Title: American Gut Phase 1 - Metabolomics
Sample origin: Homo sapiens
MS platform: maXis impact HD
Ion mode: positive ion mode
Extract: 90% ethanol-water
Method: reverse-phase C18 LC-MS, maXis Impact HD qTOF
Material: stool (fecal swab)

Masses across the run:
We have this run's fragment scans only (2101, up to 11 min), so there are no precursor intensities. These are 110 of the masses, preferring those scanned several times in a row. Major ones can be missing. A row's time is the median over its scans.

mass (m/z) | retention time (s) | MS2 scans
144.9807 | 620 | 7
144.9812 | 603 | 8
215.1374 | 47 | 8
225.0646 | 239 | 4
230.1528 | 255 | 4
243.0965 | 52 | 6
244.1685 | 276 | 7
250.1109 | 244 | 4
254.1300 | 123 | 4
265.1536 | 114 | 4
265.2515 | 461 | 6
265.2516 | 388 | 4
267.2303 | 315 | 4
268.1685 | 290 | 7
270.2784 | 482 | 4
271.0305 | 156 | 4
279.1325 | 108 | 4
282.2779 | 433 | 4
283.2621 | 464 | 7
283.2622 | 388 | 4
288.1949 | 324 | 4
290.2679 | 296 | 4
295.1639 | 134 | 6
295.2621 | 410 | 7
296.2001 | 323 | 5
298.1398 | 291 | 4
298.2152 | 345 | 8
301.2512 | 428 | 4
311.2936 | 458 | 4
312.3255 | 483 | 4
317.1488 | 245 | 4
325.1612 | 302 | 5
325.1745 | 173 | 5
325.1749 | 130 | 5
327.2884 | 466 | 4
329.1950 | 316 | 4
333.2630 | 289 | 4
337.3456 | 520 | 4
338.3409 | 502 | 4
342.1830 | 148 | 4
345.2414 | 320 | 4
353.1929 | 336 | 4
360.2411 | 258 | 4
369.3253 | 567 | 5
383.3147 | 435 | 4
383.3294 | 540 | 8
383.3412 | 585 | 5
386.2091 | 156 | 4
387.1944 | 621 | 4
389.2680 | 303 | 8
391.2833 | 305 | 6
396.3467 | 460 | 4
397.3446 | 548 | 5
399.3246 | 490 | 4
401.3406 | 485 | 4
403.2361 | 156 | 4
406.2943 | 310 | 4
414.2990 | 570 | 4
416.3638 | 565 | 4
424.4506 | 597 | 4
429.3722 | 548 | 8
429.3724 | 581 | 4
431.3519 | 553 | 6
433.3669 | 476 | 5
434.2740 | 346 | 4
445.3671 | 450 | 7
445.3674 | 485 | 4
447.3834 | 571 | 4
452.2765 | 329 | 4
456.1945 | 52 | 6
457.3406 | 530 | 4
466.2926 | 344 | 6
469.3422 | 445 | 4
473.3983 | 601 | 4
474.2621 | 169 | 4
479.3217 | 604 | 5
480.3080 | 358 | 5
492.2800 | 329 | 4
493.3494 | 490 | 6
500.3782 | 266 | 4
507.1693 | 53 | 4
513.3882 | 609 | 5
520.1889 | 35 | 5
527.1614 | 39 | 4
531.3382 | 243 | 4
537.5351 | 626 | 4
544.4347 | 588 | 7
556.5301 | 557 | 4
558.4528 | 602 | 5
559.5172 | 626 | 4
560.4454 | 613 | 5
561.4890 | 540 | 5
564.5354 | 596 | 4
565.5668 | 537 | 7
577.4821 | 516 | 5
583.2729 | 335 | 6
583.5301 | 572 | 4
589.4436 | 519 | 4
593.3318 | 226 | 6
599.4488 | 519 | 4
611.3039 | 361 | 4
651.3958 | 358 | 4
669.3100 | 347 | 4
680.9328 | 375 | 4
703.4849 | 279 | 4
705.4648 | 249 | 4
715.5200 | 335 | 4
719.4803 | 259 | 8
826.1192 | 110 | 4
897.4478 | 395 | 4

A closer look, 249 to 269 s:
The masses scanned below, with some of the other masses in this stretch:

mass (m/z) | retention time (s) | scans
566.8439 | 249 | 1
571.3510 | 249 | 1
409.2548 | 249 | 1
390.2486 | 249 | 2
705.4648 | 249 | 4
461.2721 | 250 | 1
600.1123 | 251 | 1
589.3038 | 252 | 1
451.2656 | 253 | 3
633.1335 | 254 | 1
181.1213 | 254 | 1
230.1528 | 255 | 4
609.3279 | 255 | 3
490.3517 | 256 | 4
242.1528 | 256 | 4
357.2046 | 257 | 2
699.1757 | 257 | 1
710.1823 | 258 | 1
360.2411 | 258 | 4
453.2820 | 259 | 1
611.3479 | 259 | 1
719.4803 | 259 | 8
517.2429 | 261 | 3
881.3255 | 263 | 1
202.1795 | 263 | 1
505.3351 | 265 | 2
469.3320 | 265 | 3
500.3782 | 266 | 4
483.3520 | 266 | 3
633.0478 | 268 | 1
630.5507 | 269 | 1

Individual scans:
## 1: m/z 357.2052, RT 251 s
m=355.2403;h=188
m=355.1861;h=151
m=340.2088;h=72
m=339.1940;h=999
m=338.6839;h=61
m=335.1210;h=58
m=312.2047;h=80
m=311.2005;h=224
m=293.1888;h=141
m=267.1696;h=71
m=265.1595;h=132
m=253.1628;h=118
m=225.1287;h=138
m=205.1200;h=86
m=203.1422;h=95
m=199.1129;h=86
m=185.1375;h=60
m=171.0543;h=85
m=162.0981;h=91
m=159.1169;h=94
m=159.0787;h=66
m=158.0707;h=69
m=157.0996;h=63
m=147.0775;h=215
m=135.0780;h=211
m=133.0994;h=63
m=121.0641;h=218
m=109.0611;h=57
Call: Ion formula probably C22H29O4+.

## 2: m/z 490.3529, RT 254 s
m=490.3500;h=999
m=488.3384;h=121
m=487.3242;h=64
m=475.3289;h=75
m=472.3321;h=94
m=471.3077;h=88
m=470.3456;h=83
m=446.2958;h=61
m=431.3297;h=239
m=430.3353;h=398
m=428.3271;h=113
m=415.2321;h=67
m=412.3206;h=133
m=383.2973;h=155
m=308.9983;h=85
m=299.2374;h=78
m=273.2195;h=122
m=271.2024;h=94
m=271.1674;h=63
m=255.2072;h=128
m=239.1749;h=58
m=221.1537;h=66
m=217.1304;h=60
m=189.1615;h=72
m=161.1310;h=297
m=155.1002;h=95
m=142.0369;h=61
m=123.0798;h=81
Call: Ion formula probably C29H48NO5+. A better scan would help confirm this.

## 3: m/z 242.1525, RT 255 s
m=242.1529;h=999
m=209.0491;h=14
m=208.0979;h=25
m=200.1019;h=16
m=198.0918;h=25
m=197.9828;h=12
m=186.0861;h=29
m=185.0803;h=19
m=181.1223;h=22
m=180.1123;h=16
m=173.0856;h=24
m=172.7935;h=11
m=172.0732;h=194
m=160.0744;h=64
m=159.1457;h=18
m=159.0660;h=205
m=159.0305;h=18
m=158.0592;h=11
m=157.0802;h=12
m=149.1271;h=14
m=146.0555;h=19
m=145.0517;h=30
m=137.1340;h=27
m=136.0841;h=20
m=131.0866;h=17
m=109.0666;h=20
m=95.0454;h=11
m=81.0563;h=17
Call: Ion formula C16H20NO+; adduct and structure open.

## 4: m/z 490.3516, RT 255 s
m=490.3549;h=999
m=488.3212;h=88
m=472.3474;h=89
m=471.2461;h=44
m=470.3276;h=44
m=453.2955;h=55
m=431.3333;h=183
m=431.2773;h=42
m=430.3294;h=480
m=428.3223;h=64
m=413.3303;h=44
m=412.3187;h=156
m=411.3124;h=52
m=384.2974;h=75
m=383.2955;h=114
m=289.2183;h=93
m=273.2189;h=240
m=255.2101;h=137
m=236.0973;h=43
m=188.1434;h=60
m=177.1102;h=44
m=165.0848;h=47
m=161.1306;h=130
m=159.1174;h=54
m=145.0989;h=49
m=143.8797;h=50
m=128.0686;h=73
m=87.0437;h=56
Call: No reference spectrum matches. No formula scored well. Neutral losses: C2H4O2 to 430.3294. Fragments with one fitting formula: 161.1306 C12H17+, 87.0437 C4H7O2+.

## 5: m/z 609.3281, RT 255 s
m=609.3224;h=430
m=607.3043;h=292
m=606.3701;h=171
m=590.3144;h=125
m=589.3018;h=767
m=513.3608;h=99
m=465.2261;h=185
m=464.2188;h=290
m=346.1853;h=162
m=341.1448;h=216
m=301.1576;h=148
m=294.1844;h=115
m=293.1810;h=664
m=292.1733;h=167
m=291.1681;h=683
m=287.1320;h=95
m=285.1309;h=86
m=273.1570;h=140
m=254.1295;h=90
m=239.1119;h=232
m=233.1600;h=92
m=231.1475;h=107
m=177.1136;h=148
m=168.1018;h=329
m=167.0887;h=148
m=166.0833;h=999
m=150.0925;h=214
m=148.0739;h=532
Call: C33H45N4O7+; most likely C33H44N4O7 as [M+H]+. No structure assigned.
Fragment ions: m/z 148.0739 C9H10NO+; m/z 166.0833 C7H10N4O+•; m/z 231.1475 C14H19N2O+; m/z 239.1119 C10H15N4O3+; m/z 273.1570 C16H21N2O2+; m/z 285.1309 C14H21O6+; m/z 287.1320 C11H19N4O5+; m/z 291.1681 C16H23N2O3+; m/z 341.1448 C16H23NO7+•; m/z 346.1853 C19H26N2O4+•; m/z 464.2188 C31H30NO3+; m/z 465.2261 C31H31NO3+•; m/z 609.3224 C33H45N4O7+ (precursor)

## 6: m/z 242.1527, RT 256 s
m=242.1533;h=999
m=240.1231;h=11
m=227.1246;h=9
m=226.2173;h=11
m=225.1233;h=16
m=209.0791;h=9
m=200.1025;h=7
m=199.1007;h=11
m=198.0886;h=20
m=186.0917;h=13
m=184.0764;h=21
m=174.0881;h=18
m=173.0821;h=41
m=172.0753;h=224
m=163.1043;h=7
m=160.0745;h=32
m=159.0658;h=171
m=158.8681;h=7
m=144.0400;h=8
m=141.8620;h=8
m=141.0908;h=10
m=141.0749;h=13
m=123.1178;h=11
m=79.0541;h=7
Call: Ion formula C16H20NO+; adduct and structure open. A better scan would help confirm this.
Fragment ions: m/z 159.0658 C10H9NO+•; m/z 160.0745 C10H10NO+ (loss of C6H10); m/z 173.0821 C11H11NO+•; m/z 242.1533 C16H20NO+ (precursor)

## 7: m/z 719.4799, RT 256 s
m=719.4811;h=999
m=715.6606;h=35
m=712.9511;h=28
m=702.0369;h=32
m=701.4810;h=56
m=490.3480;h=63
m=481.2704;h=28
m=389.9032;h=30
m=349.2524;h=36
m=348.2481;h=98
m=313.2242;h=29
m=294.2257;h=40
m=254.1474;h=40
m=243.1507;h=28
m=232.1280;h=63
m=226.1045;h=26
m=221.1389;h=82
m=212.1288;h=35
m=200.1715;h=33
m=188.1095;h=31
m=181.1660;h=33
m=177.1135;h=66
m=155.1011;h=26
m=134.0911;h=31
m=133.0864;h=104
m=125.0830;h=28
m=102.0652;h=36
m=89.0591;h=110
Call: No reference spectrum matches. No formula scored well. Fragments with one fitting formula: 102.0652 C3H8N3O+, 89.0591 C4H9O2+. Often a marker: 89.0591 (polyethylene glycol unit); isomers are possible.

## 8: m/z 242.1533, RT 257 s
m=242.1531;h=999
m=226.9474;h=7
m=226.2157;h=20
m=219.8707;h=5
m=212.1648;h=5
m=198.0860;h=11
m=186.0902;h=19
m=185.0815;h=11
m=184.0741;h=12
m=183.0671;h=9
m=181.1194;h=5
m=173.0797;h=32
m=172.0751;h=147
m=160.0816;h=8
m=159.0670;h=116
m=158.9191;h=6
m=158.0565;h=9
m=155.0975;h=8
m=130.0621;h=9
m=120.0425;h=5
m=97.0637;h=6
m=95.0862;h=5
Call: Ion formula C16H20NO+; adduct and structure open. A better scan would help confirm this.
Fragment ions: m/z 159.0670 C10H9NO+•; m/z 172.0751 C11H10NO+ (loss of C5H10); m/z 186.0902 C12H12NO+ (loss of C4H8); m/z 242.1531 C16H20NO+ (precursor)

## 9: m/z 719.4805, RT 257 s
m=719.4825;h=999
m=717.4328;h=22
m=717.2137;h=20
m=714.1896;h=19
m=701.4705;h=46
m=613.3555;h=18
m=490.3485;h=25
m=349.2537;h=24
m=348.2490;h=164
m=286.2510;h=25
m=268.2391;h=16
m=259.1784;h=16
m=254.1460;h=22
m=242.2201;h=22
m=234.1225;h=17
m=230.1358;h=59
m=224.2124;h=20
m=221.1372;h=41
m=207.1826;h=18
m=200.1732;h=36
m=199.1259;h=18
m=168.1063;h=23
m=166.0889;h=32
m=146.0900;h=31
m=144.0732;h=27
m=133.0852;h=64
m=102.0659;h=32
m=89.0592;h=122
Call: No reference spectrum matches. No formula scored well. Fragments with one fitting formula: 133.0852 C6H13O3+, 89.0592 C4H9O2+. Often a marker: 133.0852 (polyethylene glycol unit), 89.0592 (polyethylene glycol unit); isomers are possible.

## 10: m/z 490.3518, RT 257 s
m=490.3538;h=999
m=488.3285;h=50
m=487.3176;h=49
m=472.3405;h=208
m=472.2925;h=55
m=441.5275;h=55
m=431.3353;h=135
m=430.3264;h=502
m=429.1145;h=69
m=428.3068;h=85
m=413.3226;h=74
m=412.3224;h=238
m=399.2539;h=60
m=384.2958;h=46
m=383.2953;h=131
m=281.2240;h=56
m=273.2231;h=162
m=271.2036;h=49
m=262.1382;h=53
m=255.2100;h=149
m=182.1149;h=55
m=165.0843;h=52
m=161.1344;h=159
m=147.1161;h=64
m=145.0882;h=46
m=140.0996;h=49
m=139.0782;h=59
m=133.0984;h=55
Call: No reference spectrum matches. No formula scored well. Neutral losses: H2O to 472.3405. Fragments with one fitting formula: 147.1161 C11H15+.

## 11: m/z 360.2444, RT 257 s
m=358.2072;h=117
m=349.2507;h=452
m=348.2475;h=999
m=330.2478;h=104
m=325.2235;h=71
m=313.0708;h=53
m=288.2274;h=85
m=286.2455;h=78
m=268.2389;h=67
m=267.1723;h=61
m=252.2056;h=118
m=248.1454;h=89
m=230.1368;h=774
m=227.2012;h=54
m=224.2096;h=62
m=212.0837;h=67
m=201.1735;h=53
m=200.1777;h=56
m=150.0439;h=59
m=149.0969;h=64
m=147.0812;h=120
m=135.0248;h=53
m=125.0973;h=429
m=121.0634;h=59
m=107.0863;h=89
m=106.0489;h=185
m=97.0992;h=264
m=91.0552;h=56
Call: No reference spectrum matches. No formula scored well. Fragments with one fitting formula: 106.0489 C3H8NO3+.

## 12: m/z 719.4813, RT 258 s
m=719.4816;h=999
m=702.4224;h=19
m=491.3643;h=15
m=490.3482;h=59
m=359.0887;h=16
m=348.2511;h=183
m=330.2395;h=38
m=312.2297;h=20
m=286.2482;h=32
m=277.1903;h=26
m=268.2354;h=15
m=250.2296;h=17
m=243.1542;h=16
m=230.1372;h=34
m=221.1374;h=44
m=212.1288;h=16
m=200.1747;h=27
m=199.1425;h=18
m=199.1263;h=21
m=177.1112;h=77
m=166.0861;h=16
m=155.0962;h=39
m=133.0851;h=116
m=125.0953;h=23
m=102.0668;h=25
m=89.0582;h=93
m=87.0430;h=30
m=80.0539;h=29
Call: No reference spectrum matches. No formula scored well. Fragments with one fitting formula: 133.0851 C6H13O3+, 125.0953 C8H13O+, 87.0430 C4H7O2+. Often a marker: 133.0851 (polyethylene glycol unit); isomers are possible.

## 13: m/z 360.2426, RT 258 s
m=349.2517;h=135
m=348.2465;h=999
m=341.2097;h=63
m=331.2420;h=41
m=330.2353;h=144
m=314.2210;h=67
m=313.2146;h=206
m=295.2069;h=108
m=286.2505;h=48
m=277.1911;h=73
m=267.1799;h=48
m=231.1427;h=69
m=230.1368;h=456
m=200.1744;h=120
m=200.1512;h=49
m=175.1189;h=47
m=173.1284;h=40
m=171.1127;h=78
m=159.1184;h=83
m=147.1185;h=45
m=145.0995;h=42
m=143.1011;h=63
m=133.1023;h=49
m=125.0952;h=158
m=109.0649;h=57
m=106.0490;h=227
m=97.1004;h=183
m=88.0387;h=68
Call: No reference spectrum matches. No formula scored well. Fragments with one fitting formula: 125.0952 C8H13O+, 106.0490 C3H8NO3+, 97.1004 C7H13+, 88.0387 C3H6NO2+.

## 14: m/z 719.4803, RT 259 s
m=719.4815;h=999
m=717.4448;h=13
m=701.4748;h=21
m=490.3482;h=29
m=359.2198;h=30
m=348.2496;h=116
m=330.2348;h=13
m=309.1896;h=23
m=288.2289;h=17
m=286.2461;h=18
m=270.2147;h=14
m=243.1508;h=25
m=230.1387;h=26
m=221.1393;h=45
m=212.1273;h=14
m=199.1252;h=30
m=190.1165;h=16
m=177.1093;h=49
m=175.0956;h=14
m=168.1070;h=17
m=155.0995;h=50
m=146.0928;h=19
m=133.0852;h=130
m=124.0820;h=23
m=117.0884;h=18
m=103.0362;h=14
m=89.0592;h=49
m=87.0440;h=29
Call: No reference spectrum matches. No formula scored well. Fragments with one fitting formula: 133.0852 C6H13O3+, 89.0592 C4H9O2+, 87.0440 C4H7O2+. Often a marker: 133.0852 (polyethylene glycol unit), 89.0592 (polyethylene glycol unit); isomers are possible.

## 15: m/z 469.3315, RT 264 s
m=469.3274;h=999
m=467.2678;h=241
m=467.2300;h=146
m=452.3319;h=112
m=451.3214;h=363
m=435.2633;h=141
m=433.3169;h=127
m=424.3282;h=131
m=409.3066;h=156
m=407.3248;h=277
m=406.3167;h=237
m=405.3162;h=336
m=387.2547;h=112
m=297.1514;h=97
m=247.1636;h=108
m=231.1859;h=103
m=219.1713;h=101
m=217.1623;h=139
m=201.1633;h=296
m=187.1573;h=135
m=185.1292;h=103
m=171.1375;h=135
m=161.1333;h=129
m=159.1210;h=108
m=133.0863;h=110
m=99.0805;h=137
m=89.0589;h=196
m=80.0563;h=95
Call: Ion formula probably C30H45O4+. A better scan would help confirm this.

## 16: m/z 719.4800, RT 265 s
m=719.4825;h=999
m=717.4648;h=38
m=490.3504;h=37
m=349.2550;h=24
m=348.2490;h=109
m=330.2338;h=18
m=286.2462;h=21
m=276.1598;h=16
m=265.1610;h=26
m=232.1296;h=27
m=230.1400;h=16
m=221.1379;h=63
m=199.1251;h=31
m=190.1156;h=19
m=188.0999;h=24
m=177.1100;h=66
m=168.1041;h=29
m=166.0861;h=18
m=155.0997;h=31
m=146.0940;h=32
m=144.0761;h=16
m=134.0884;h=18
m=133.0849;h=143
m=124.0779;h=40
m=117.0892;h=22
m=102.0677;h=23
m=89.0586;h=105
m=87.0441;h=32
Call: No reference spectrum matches. No formula scored well. Fragments with one fitting formula: 133.0849 C6H13O3+, 89.0586 C4H9O2+. Often a marker: 133.0849 (polyethylene glycol unit), 89.0586 (polyethylene glycol unit); isomers are possible.

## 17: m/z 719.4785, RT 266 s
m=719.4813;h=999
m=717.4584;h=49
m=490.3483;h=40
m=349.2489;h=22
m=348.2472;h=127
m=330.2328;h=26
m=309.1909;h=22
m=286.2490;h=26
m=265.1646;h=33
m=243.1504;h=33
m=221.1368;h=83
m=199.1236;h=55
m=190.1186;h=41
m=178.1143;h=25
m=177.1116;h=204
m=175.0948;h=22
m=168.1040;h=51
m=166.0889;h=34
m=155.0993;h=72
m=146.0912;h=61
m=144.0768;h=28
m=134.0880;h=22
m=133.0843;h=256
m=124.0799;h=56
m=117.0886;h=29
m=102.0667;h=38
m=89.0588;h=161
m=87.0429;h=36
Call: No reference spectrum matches. No formula scored well. Fragments with one fitting formula: 146.0912 C5H12N3O2+, 89.0588 C4H9O2+, 87.0429 C4H7O2+. Often a marker: 89.0588 (polyethylene glycol unit); isomers are possible.

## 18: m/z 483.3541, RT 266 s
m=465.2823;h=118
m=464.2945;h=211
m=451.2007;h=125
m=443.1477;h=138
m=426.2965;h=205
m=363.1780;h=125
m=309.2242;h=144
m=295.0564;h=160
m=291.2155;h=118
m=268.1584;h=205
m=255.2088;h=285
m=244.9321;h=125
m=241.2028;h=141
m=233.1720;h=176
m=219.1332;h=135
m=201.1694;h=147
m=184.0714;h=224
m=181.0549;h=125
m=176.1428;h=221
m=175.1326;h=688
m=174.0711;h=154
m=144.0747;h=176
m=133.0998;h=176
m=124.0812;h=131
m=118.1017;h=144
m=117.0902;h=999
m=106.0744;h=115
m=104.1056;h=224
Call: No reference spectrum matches. No formula scored well. Fragments with one fitting formula: 133.0998 C10H13+, 117.0902 C6H13O2+, 104.1056 C5H14NO+. Often a marker: 104.1056 (choline); isomers are possible.

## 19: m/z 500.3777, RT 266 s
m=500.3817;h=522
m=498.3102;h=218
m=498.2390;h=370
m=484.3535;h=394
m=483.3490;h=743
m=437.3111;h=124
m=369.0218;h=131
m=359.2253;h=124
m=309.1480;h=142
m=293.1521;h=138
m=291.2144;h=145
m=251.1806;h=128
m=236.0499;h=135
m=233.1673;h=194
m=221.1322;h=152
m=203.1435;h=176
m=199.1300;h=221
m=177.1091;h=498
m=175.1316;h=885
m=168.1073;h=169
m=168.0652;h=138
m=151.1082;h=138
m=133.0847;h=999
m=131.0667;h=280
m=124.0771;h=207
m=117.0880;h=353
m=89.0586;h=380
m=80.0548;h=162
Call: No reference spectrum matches. No formula scored well. Neutral losses: NH3 to 483.3490. Fragments with one fitting formula: 133.0847 C6H13O3+, 89.0586 C4H9O2+. Often a marker: 133.0847 (polyethylene glycol unit), 89.0586 (polyethylene glycol unit); isomers are possible.

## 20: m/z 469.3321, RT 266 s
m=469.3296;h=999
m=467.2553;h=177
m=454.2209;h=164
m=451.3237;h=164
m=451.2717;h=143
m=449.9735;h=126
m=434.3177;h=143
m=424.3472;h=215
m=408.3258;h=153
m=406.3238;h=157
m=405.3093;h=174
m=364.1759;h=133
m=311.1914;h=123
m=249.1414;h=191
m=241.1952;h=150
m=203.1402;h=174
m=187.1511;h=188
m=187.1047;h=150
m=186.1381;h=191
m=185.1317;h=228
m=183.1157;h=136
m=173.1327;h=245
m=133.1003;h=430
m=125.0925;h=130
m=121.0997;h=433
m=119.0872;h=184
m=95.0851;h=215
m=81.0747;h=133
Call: Ion formula probably C27H49O4S+.

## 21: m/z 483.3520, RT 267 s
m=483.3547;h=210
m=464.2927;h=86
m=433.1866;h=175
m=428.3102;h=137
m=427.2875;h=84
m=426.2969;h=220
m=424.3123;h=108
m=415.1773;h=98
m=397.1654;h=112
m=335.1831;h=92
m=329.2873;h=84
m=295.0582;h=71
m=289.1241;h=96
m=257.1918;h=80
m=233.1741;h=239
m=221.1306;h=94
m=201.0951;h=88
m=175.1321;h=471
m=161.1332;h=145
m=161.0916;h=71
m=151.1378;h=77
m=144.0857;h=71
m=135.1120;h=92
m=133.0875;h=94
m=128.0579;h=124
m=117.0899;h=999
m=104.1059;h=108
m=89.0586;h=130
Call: Tentatively PPG (8), CC(O)COC(C)COC(C)COC(C)COC(C)COC(C)COC(C)COC(C)CO (C24H50O9, [M+H]+).
Fragment ions: m/z 89.0586 C4H9O2+; m/z 117.0899 C6H13O2+; m/z 175.1321 C9H19O3+; m/z 221.1306 C17H17+; m/z 427.2875 C20H43O9+ (loss of C4H8)
Structure candidates for C24H50O9 [M+H]+, most likely first: PPG (8), CC(O)COC(C)COC(C)COC(C)COC(C)COC(C)COC(C)COC(C)CO: 0.60; other: 0.40

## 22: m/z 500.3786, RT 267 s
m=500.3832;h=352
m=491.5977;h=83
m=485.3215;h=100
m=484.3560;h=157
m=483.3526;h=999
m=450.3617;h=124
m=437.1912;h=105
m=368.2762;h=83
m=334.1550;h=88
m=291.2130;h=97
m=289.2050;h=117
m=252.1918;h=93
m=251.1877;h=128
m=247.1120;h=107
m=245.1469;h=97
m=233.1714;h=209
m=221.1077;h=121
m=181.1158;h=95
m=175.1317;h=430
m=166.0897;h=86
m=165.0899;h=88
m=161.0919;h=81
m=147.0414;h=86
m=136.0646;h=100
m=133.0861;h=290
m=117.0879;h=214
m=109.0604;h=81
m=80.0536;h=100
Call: Appears at about the same time as scan 21, and together they fit one molecule, C24H50O9, as [M+H]+ there and [M+NH4]+ here. So this ion is probably C24H54NO9+.

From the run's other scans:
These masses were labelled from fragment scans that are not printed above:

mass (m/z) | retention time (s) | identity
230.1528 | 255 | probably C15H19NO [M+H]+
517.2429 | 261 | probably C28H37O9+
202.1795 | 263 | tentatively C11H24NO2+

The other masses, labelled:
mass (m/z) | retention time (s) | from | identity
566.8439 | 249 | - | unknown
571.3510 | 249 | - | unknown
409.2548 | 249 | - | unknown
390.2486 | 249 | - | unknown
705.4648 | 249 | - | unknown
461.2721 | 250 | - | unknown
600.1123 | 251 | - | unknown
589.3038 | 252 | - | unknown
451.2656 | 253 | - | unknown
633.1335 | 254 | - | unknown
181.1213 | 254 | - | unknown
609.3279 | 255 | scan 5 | probably C33H44N4O7 [M+H]+
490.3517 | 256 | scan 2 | tentatively C29H48NO5+
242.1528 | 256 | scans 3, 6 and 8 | probably C16H20NO+
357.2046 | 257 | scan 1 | tentatively C22H29O4+
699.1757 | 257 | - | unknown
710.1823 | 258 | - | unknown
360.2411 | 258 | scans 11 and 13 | unknown
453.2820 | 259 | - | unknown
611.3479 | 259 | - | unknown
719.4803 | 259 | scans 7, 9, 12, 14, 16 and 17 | unknown
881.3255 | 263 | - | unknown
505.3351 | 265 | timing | probably [M+Na]+ of the molecule that gives 483.3520 (tentatively PPG (8)), usually a lab contaminant
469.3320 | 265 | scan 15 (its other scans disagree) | tentatively C30H45O4+
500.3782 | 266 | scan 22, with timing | probably [M+NH4]+ of the molecule that gives 483.3520 (tentatively PPG (8)), usually a lab contaminant
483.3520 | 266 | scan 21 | tentatively PPG (8), C24H50O9 [M+H]+, usually a lab contaminant
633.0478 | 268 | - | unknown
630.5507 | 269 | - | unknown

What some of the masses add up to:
- At 266 s, 3 masses probably come from one molecule, tentatively PPG (8) (C24H50O9), usually a lab contaminant: 483.3520 [M+H]+, 505.3351 [M+Na]+ and 500.3782 [M+NH4]+.